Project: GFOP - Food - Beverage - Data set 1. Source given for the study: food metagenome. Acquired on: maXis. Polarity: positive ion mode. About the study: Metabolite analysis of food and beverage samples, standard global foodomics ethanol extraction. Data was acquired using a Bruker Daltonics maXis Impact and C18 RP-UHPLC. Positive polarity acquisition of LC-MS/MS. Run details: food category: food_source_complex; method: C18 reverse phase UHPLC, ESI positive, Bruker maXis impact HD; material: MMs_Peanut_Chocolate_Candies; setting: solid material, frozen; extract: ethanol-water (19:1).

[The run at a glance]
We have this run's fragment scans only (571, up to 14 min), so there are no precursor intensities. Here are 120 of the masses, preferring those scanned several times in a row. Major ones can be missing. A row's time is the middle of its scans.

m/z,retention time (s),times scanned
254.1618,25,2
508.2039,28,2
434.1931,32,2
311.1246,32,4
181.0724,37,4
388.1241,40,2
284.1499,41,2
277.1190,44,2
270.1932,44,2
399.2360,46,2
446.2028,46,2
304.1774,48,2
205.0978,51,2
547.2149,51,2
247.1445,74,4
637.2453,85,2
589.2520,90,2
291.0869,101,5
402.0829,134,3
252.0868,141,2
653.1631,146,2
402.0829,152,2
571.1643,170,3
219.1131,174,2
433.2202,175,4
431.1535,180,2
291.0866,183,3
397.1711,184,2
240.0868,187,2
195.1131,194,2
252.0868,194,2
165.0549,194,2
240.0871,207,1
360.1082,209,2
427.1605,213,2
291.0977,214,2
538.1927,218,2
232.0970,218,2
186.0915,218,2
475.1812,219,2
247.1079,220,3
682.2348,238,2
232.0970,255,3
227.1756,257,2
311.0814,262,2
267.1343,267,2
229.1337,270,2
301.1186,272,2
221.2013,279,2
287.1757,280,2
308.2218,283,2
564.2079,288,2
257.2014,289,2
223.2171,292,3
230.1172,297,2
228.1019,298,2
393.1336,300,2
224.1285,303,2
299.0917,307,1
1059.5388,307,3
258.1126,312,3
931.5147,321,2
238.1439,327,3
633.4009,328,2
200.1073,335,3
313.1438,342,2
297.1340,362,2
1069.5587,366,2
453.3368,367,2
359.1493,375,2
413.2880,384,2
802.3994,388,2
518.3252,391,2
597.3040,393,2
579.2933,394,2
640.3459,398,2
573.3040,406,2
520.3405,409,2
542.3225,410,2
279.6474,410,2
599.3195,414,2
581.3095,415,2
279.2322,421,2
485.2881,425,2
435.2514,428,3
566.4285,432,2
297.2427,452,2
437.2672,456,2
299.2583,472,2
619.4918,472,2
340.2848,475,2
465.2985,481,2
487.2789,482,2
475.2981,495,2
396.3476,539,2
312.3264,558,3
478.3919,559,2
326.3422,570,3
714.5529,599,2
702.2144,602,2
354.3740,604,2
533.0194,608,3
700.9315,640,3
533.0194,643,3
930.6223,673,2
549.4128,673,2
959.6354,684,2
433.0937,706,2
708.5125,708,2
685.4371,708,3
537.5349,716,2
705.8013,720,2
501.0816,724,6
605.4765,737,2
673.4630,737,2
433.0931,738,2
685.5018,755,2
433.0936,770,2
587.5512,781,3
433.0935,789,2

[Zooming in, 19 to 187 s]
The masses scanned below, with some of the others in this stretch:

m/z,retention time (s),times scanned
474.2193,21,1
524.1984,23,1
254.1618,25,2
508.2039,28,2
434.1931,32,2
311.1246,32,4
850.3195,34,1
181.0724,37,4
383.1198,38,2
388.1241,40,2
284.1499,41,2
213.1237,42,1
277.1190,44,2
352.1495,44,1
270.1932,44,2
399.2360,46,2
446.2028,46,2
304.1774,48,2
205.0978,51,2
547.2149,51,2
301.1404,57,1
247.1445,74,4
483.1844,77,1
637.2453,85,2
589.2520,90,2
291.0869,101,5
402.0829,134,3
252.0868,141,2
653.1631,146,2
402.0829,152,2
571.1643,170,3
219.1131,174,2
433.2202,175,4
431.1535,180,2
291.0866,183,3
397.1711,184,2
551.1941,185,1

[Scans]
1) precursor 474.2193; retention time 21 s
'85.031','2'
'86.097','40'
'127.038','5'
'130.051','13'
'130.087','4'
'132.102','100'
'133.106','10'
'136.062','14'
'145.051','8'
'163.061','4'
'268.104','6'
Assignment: Ion formula probably C18H36NO13+. This ion alone may not settle the call. Confidence 0.51.
Assigned peaks: 86.097: C5H12N+; 130.051: C5H8NO3+; 130.087: C6H12NO2+; 132.102: C6H14NO2+; 163.061: C6H11O5+; 268.104: C9H18NO8+

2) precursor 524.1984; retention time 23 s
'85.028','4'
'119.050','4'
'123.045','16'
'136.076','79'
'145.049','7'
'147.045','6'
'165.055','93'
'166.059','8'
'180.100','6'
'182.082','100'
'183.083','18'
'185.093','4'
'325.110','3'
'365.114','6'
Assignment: By mass alone: 136.076 C8H10NO+, 123.045 C7H7O2+.

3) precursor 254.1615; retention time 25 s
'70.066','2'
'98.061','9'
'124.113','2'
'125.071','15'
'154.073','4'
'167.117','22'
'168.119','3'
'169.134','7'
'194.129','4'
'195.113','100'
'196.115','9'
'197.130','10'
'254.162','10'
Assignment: [M+H]+ of C11H19N5O2; a weak lead is Verpacamide A, NC(N)=NCCCC1NC(=O)C2CCCN2C1=O or something close to it. Confidence 0.57. Likely class: Carboxylic acids and derivatives.
Assigned peaks: 125.071: C6H9N2O+; 154.073: C5H8N5O+; 167.117: C7H13N5+•; 169.134: C9H17N2O+ loss of C2H3N3O; 194.129: C10H16N3O+ loss of CH4N2O; 195.113: C10H15N2O2+ loss of CH5N3; 197.130: C10H17N2O2+ loss of CH3N3; 254.162: C11H20N5O2+ precursor

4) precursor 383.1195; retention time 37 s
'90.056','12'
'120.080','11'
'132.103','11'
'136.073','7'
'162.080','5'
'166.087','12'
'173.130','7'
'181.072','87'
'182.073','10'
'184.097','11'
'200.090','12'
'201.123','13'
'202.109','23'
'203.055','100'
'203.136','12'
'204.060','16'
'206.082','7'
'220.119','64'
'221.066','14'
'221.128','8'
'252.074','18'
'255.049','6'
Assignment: The ion is C14H16N8NaO4+. Confidence 0.91.
Assigned peaks: 90.056: C3H8NO2+; 120.080: C8H10N+; 136.073: C6H11NNaO+; 166.087: C9H12NO2+; 181.072: C7H9N4O2+; 184.097: C9H14NO3+; 203.055: C7H8N4NaO2+; 220.119: C8H12N8+•

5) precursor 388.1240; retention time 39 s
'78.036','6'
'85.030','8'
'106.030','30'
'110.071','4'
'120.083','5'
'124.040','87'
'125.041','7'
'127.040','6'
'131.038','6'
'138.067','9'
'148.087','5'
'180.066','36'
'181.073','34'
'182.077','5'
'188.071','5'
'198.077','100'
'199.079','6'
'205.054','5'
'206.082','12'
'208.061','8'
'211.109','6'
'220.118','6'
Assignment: Ion formula probably C16H22NO10+. Confidence 0.67.
Assigned peaks: 85.030: C4H5O2+; 106.030: C6H4NO+; 124.040: C6H6NO2+; 127.040: C6H7O3+; 180.066: C9H10NO3+; 181.073: C9H11NO3+•; 188.071: C11H10NO2+; 198.077: C9H12NO4+; 206.082: C11H12NO3+; 208.061: C10H10NO4+; 220.118: C9H18NO5+

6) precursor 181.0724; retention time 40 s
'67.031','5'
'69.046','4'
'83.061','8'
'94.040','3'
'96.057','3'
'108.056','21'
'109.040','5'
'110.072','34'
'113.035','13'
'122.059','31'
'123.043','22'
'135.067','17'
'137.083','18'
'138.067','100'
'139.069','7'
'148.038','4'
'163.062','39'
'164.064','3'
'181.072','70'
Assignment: Level 2: Theobromine | C7H8N4O2 | [M+H]+ | Cn1cnc2c1c(=O)[nH]c(=O)n2C No standard was run, so an isomer is possible.
Assigned peaks: 69.046: C3H5N2+; 83.061: C4H7N2+ loss of C3H2N2O2; 108.056: C5H6N3+ loss of C2H3NO2; 109.040: C5H5N2O+ loss of C2H4N2O; 110.072: C5H8N3+ loss of C2HNO2; 113.035: C4H5N2O2+ loss of C3H4N2; 122.059: C5H6N4+•; 123.043: C5H5N3O+•; 135.067: C6H7N4+ loss of CH2O2; 137.083: C6H9N4+ loss of CO2; 138.067: C6H8N3O+ loss of HNCO; 163.062: C7H7N4O+ loss of H2O; 181.072: C7H9N4O2+ precursor

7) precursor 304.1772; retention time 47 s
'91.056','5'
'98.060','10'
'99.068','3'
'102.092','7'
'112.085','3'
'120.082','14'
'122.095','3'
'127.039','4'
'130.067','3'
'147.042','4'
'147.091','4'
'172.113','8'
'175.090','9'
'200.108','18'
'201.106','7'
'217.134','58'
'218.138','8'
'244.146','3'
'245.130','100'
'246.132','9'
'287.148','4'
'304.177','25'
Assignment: The ion is C15H22N5O2+. Confidence 0.98. Likely class: Carboxylic acids and derivatives. This scan alone may not settle the call.
Assigned peaks: 98.060: C5H8NO+; 102.092: C5H12NO+; 120.082: C8H10N+; 172.113: C12H14N+; 200.108: C13H14NO+; 217.134: C13H17N2O+ loss of C2H5N3O; 304.177: C15H22N5O2+ precursor

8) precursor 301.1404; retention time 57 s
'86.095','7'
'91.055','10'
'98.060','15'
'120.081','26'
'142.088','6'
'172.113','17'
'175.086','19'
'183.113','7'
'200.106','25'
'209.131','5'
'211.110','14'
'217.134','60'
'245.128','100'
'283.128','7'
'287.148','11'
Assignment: Neutral losses: C8H13NO5 to 98.060. By mass alone: 120.081 C8H10N+, 91.055 C7H7+.

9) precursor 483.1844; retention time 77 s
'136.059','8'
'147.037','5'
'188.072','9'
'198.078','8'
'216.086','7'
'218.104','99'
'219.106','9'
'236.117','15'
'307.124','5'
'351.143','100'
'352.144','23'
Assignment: Likely formula C19H26N6O9 ([M+H]+, ion C19H27N6O9+). Confidence 0.86.
Possible structures for C19H26N6O9 [M+H]+ (probability): O=C(O)CC(NC(=O)CCCCNc1ncnc2c1ncn2C1OC(CO)C(O)C1O)C(=O)O (in silico) (0.13); other (0.87)
Assigned peaks: 188.072: C11H10NO2+; 218.104: C10H12N5O+; 236.117: C12H16N2O3+•; 351.143: C14H19N6O5+

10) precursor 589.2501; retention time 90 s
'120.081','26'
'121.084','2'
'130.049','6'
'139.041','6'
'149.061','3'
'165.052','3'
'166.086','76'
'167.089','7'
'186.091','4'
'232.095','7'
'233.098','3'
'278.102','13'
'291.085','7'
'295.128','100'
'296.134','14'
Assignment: The ion is C28H37N4O10+. Confidence 1.00.
Assigned peaks: 120.081: C8H10N+; 166.086: C9H12NO2+; 278.102: C12H14N4O4+•

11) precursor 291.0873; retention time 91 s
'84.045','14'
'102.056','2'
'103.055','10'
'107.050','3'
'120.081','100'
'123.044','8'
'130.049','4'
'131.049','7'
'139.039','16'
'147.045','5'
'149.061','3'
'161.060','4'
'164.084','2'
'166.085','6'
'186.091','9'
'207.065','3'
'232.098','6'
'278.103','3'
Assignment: By mass alone: 120.081 C8H10N+, 103.055 C8H7+.

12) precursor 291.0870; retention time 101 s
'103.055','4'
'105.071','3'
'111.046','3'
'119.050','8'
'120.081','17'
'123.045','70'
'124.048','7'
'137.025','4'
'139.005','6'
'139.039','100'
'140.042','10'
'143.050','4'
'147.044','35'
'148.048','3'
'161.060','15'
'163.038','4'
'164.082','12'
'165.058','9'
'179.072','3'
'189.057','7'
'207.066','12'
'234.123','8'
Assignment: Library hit: epicatechin; C15H14O6; [M+H]+; c1(O)cc(O)c2c(c1)OC(c1ccc(O)c(O)c1)C(O)C2.
Assigned peaks: 119.050: C8H7O+; 123.045: C7H7O2+; 139.039: C7H7O3+; 143.050: C10H7O+; 147.044: C9H7O2+; 161.060: C10H9O2+; 207.066: C11H11O4+ loss of C4H4O2

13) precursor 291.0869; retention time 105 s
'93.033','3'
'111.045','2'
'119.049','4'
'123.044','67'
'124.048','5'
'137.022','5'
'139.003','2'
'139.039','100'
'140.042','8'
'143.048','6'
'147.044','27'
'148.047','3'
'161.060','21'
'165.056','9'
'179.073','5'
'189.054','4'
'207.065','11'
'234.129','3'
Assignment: [M+H]+, C15H14O6, Oc1cc(O)c2c(c1)OC(c1ccc(O)c(O)c1)C(O)C2, epicatechin [level 2] The isomer 3`,4,4`,5,7-Pentahydroxyflavan (Oc1cc(O)c2c(c1)OC(c1ccc(O)c(O)c1)CC2O) fits about as well. (Phenylpropanoids and polyketides > Flavonoids).
Assigned peaks: 111.045: C6H7O2+; 119.049: C8H7O+; 123.044: C7H7O2+; 139.039: C7H7O3+; 147.044: C9H7O2+; 161.060: C10H9O2+; 165.056: C9H9O3+; 189.054: C11H9O3+; 207.065: C11H11O4+ loss of C4H4O2

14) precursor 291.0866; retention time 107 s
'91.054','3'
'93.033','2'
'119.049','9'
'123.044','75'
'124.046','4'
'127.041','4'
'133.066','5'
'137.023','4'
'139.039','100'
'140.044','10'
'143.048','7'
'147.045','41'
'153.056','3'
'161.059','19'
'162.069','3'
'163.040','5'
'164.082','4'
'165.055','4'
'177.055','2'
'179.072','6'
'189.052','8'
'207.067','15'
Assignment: Level 2: epicatechin | C15H14O6 | [M+H]+ | Oc1cc(O)c2c(c1)OC(c1ccc(O)c(O)c1)C(O)C2 The spectrum does not separate it from 3`,4,4`,5,7-Pentahydroxyflavan (Oc1cc(O)c2c(c1)OC(c1ccc(O)c(O)c1)CC2O). (Phenylpropanoids and polyketides / Flavonoids).
Assigned peaks: 119.049: C8H7O+; 123.044: C7H7O2+; 133.066: C9H9O+; 137.023: C7H5O3+; 139.039: C7H7O3+; 147.045: C9H7O2+; 153.056: C8H9O3+; 161.059: C10H9O2+; 163.040: C9H7O3+; 165.055: C9H9O3+; 177.055: C10H9O3+; 179.072: C10H11O3+

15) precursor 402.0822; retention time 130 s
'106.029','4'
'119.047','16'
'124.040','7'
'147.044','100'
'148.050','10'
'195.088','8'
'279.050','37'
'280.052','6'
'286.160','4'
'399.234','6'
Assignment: The ion is C19H16NO9+. Confidence 0.98.
Assigned peaks: 124.040: C6H6NO2+; 147.044: C9H7O2+; 279.050: C13H11O7+

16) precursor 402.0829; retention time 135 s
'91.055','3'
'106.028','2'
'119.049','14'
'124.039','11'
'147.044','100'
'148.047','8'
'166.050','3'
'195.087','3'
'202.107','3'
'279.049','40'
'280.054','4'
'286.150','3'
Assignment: Likely formula C19H15NO9 ([M+H]+, ion C19H16NO9+). Confidence 0.98. Likely class: Carboxylic acids and derivatives.
Possible structures for C19H15NO9 [M+H]+ (probability): O=C(C=Cc1ccc(O)cc1)OC(C(=O)O)C(OC(=O)c1cccnc1)C(=O)O (in silico) (0.21); other (0.79)
Assigned peaks: 119.049: C8H7O+; 124.039: C6H6NO2+; 147.044: C9H7O2+

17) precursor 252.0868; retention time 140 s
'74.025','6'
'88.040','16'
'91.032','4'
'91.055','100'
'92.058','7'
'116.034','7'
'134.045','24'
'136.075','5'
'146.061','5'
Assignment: Neutral formula C12H13NO5 ([M+H]+); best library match Phenylacetylaspartic acid, SMILES O=C(O)CC(NC(=O)Cc1ccccc1)C(=O)O. (Carboxylic acids and derivatives).
Assigned peaks: 88.040: C3H6NO2+; 91.055: C7H7+ benzyl/tropylium; 116.034: C4H6NO3+; 134.045: C4H8NO4+ (*NC(CC(=O)O)C(=O)O); 146.061: C9H8NO+

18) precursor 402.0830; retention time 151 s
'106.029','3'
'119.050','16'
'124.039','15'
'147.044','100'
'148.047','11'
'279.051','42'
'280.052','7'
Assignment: Likely formula C19H15NO9 ([M+H]+, ion C19H16NO9+). Confidence 0.98. Likely class: Carboxylic acids and derivatives.
Possible structures for C19H15NO9 [M+H]+ (probability): O=C(C=Cc1ccc(O)cc1)OC(C(=O)O)C(OC(=O)c1cccnc1)C(=O)O (in silico) (0.21); other (0.79)
Assigned peaks: 119.050: C8H7O+; 124.039: C6H6NO2+; 147.044: C9H7O2+; 279.051: C13H11O7+

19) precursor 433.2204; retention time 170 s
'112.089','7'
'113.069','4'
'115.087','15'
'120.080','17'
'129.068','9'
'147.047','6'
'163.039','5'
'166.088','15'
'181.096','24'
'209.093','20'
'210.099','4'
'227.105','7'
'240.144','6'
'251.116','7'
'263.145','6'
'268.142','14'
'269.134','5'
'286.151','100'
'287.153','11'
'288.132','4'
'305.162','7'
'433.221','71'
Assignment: Likely formula C20H28N6O5 ([M+H]+, ion C20H29N6O5+). Confidence 0.95. Likely class: Polypeptides.
Possible structures (probability): N=C(N)NCCCC(NC(=O)C1CCC(=O)N1)C(=O)NC(Cc1ccccc1)C(=O)O as [M+H]+ (in silico) (0.14); Glu-Arg-Phe, NC(N)=NCCCC(NC(=O)C(N)CCC(=O)O)C(=O)NC(Cc1ccccc1)C(=O)O as [M+H-H2O]+ (0.04); other (0.82)
Assigned peaks: 115.087: C5H11N2O+; 120.080: C8H10N+; 163.039: C9H7O3+; 209.093: C10H13N2O3+; 227.105: C11H11N6+; 286.151: C11H20N5O4+; 305.162: C15H21N4O3+; 433.221: C20H29N6O5+ precursor

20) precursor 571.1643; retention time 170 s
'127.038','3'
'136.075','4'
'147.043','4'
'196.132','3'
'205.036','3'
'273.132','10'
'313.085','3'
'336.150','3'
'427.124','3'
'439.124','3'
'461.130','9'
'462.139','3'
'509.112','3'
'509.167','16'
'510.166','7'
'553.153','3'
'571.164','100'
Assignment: Ion formula probably C23H32NaO15+. This scan alone may not settle the call. Confidence 0.87.
Assigned peaks: 127.038: C6H7O3+; 147.043: C7H8NaO2+; 205.036: C7H9O7+; 273.132: C11H22NaO6+; 427.124: C19H23O11+; 461.130: C19H25O13+; 462.139: C19H26O13+•; 553.153: C23H30NaO14+ loss of H2O; 571.164: C23H32NaO15+ precursor

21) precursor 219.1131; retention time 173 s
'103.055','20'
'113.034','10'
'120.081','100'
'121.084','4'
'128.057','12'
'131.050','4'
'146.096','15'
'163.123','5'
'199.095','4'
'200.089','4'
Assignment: Likely formula C12H14N2O2 ([M+H]+, ion C12H15N2O2+). Confidence 0.98. Likely class: Carboxylic acids and derivatives.
Possible structures for C12H14N2O2 [M+H]+ (probability): Cyclo(L-Phe-Ala), CC1NC(=O)C(Cc2ccccc2)NC1=O (0.45); other (0.55)
Assigned peaks: 103.055: C8H7+; 113.034: C4H5N2O2+; 120.081: C8H10N+ loss of C4H5NO2; 131.050: C9H7O+ loss of C3H8N2O; 146.096: C10H12N+ loss of C2H3NO2; 163.123: C10H15N2+ loss of C2O2

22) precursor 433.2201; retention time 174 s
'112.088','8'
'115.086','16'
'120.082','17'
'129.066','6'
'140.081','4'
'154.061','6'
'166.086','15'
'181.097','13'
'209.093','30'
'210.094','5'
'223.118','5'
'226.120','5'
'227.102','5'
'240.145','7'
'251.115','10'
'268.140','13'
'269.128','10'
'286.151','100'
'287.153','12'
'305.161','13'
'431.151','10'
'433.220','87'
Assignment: Likely formula C20H28N6O5 ([M+H]+, ion C20H29N6O5+). Confidence 0.97. Likely class: Polypeptides.
Possible structures (probability): N=C(N)NCCCC(NC(=O)C1CCC(=O)N1)C(=O)NC(Cc1ccccc1)C(=O)O as [M+H]+ (in silico) (0.14); Glu-Arg-Phe, NC(N)=NCCCC(NC(=O)C(N)CCC(=O)O)C(=O)NC(Cc1ccccc1)C(=O)O as [M+H-H2O]+ (0.04); other (0.82)
Assigned peaks: 112.088: C5H10N3+; 120.082: C8H10N+; 129.066: C5H9N2O2+; 154.061: C6H8N3O2+; 166.086: C9H12NO2+; 181.097: C9H13N2O2+; 209.093: C10H13N2O3+; 251.115: C11H15N4O3+; 269.128: C14H15N5O+•; 286.151: C11H20N5O4+; 305.161: C15H21N4O3+; 433.220: C20H29N6O5+ precursor

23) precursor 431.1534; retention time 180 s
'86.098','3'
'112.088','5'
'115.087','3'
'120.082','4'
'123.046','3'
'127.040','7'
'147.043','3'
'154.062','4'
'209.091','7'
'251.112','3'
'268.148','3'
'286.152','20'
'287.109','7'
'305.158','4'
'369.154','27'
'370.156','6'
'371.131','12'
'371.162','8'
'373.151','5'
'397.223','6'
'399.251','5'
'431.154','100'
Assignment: By mass alone: 154.062 C6H8N3O2+, 115.087 C5H11N2O+.

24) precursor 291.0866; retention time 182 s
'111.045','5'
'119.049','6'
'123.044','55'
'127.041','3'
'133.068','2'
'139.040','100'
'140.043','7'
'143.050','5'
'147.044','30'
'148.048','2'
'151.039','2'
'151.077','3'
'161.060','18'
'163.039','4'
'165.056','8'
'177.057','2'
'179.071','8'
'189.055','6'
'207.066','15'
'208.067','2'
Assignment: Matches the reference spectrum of epicatechin. Formula C15H14O6, ion [M+H]+, structure C1(c2ccc(O)c(O)c2)Oc2cc(O)cc(O)c2CC1O. Could also be 3`,4,4`,5,7-Pentahydroxyflavan (Oc1cc(O)c2c(c1)OC(c1ccc(O)c(O)c1)CC2O).
Assigned peaks: 111.045: C6H7O2+; 119.049: C8H7O+; 123.044: C7H7O2+; 139.040: C7H7O3+; 143.050: C10H7O+; 147.044: C9H7O2+; 151.039: C8H7O3+; 161.060: C10H9O2+; 163.039: C9H7O3+; 165.056: C9H9O3+; 179.071: C10H11O3+; 189.055: C11H9O3+; 207.066: C11H11O4+ loss of C4H4O2

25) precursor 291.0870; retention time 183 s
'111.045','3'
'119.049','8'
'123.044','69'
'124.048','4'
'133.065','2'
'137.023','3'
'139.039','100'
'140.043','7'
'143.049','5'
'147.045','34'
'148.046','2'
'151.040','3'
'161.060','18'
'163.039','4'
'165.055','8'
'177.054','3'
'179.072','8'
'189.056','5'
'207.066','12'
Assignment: C15H14O6, seen as [M+H]+. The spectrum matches epicatechin, c12c(O)cc(O)cc1OC(c1ccc(O)c(O)c1)C(O)C2 (MSI level 2). The isomer 3`,4,4`,5,7-Pentahydroxyflavan (Oc1cc(O)c2c(c1)OC(c1ccc(O)c(O)c1)CC2O) fits about as well.
Assigned peaks: 119.049: C8H7O+; 123.044: C7H7O2+; 133.065: C9H9O+; 137.023: C7H5O3+; 139.039: C7H7O3+; 143.049: C10H7O+; 147.045: C9H7O2+; 151.040: C8H7O3+; 161.060: C10H9O2+; 163.039: C9H7O3+; 165.055: C9H9O3+; 189.056: C11H9O3+; 207.066: C11H11O4+ loss of C4H4O2

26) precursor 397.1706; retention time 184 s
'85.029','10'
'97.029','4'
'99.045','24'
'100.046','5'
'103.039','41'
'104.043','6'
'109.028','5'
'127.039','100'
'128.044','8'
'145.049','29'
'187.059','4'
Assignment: Likely formula C16H28O11 ([M+H]+, ion C16H29O11+). Confidence 0.98. Likely class: Saccharolipids.
Assigned peaks: 85.029: C4H5O2+; 97.029: C5H5O2+; 99.045: C5H7O2+; 103.039: C4H7O3+; 109.028: C6H5O2+; 127.039: C6H7O3+

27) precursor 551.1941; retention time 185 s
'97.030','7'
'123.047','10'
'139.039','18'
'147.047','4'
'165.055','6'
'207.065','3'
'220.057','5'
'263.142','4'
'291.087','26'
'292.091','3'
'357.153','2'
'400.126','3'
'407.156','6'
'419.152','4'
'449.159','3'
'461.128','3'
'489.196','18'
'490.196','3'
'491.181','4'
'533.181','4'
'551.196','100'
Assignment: Likely formula C21H36O15 ([M+Na]+, ion C21H36NaO15+). This scan alone may not settle the call. Confidence 0.84.
Assigned peaks: 139.039: C7H7O3+; 165.055: C9H9O3+; 207.065: C11H11O4+; 291.087: C15H15O6+; 357.153: C15H26NaO8+; 407.156: C17H27O11+; 461.128: C17H26NaO13+ loss of C4H10O2; 489.196: C20H34NaO12+ loss of CH2O3; 551.196: C21H36NaO15+ precursor

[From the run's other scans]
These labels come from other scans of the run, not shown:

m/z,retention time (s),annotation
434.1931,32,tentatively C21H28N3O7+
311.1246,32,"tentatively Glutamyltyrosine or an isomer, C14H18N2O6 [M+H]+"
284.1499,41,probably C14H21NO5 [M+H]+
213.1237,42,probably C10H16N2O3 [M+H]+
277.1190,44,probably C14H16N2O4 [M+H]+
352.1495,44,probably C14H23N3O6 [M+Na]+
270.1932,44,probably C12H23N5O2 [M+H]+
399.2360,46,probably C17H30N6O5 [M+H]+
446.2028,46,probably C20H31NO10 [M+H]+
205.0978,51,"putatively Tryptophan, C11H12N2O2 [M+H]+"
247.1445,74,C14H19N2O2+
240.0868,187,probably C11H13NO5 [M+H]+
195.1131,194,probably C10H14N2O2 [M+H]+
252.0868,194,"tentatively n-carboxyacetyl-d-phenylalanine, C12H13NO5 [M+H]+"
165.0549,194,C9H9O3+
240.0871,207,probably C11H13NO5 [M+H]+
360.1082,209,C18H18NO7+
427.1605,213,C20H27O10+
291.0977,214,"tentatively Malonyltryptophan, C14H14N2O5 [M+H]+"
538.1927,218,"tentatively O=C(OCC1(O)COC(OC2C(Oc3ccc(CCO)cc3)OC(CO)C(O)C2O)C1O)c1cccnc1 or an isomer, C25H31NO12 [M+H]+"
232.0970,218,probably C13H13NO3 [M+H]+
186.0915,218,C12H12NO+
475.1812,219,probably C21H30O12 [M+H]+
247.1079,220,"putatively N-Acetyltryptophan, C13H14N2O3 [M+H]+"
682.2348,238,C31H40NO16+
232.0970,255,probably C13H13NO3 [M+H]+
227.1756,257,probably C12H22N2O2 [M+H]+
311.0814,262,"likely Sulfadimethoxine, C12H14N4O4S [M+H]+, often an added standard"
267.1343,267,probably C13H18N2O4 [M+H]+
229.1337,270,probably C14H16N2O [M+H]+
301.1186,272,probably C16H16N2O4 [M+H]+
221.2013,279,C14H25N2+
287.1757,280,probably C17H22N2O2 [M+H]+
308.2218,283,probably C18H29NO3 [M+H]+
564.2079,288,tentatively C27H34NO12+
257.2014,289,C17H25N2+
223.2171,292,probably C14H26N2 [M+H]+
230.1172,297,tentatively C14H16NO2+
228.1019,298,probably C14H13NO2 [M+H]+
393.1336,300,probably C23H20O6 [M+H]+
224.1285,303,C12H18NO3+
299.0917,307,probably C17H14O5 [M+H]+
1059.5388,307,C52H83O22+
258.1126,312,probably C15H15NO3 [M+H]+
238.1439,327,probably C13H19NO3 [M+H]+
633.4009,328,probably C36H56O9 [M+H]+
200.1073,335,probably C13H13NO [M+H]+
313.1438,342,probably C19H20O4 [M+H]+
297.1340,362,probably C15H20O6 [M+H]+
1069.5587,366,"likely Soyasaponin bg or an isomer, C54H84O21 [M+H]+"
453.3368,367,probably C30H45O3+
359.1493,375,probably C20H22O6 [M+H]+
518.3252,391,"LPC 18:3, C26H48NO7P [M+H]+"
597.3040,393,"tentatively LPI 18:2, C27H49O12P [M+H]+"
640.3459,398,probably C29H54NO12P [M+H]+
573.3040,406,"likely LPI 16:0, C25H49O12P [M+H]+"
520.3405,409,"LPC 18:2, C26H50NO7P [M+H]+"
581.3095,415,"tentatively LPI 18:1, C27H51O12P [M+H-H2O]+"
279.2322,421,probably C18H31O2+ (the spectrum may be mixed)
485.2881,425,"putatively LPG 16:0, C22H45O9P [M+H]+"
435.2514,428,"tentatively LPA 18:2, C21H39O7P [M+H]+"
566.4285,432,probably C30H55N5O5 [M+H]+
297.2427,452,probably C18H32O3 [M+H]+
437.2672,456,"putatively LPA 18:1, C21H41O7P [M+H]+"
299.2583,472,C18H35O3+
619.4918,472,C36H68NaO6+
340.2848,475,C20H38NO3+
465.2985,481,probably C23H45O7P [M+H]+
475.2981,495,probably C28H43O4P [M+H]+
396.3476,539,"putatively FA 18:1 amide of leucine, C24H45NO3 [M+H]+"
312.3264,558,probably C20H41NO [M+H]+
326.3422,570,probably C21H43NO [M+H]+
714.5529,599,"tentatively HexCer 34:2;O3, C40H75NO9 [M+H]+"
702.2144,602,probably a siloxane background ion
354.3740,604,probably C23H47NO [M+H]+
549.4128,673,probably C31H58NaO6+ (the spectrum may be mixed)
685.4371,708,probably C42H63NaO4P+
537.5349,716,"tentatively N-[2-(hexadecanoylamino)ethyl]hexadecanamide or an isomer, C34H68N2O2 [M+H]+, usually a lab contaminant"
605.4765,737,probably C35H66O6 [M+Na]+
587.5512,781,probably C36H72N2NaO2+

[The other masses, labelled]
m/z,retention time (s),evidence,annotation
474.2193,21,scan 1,tentatively C18H36NO13+
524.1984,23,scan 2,no label
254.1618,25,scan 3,"tentatively Verpacamide A or an isomer, C11H19N5O2 [M+H]+"
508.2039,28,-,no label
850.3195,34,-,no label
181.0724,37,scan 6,"putatively Theobromine, C7H8N4O2 [M+H]+"
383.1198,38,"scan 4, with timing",probably [2M+Na]+ of the molecule that gives 181.0724 (putatively Theobromine)
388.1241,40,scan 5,tentatively C16H22NO10+
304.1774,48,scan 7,probably C15H22N5O2+
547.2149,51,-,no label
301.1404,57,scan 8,no label
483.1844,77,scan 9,probably C19H26N6O9 [M+H]+
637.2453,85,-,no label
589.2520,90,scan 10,C28H37N4O10+
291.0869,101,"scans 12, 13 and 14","putatively epicatechin, C15H14O6 [M+H]+"
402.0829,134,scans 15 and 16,probably C19H15NO9 [M+H]+
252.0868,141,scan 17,"putatively Phenylacetylaspartic acid, C12H13NO5 [M+H]+"
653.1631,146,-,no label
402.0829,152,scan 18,probably C19H15NO9 [M+H]+
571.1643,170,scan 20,tentatively C23H32NaO15+
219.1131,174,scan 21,probably C12H14N2O2 [M+H]+
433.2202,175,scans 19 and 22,probably C20H28N6O5 [M+H]+
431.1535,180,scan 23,no label
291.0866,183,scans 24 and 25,"putatively epicatechin or an isomer, C15H14O6 [M+H]+"
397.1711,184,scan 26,probably C16H28O11 [M+H]+
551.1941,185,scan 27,probably C21H36O15 [M+Na]+
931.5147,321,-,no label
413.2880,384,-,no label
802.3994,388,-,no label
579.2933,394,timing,probably [M+H-H2O]+ of the molecule that gives 597.3040 (tentatively LPI 18:2)
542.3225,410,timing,probably [M+Na]+ of the molecule that gives 520.3405 (LPC 18:2)
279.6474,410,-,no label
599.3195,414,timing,probably [M+H]+ of the molecule that gives 581.3095 (tentatively LPI 18:1)
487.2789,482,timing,probably [M+Na]+ of the molecule that gives 465.2985 (C23H45O7P)
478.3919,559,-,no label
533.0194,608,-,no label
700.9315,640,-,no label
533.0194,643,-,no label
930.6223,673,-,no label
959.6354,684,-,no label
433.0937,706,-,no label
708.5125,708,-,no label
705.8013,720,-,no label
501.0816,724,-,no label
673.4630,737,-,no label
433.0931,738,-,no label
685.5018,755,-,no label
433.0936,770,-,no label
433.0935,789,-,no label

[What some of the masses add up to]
- At 37 s, 2 masses probably come from one molecule, putatively Theobromine (C7H8N4O2): 181.0724 [M+H]+ and 383.1198 [2M+Na]+.
- At 393 s, 2 masses probably come from one molecule, tentatively LPI 18:2 (C27H49O12P): 597.3040 [M+H]+ and 579.2933 [M+H-H2O]+.
- At 409 s, 2 masses probably come from one molecule, LPC 18:2 (C26H50NO7P): 520.3405 [M+H]+ and 542.3225 [M+Na]+.
- At 415 s, 2 masses probably come from one molecule, tentatively LPI 18:1 (C27H51O12P): 581.3095 [M+H-H2O]+ and 599.3195 [M+H]+.
- At 481 s, 2 masses probably come from one molecule, C23H45O7P: 465.2985 [M+H]+ and 487.2789 [M+Na]+.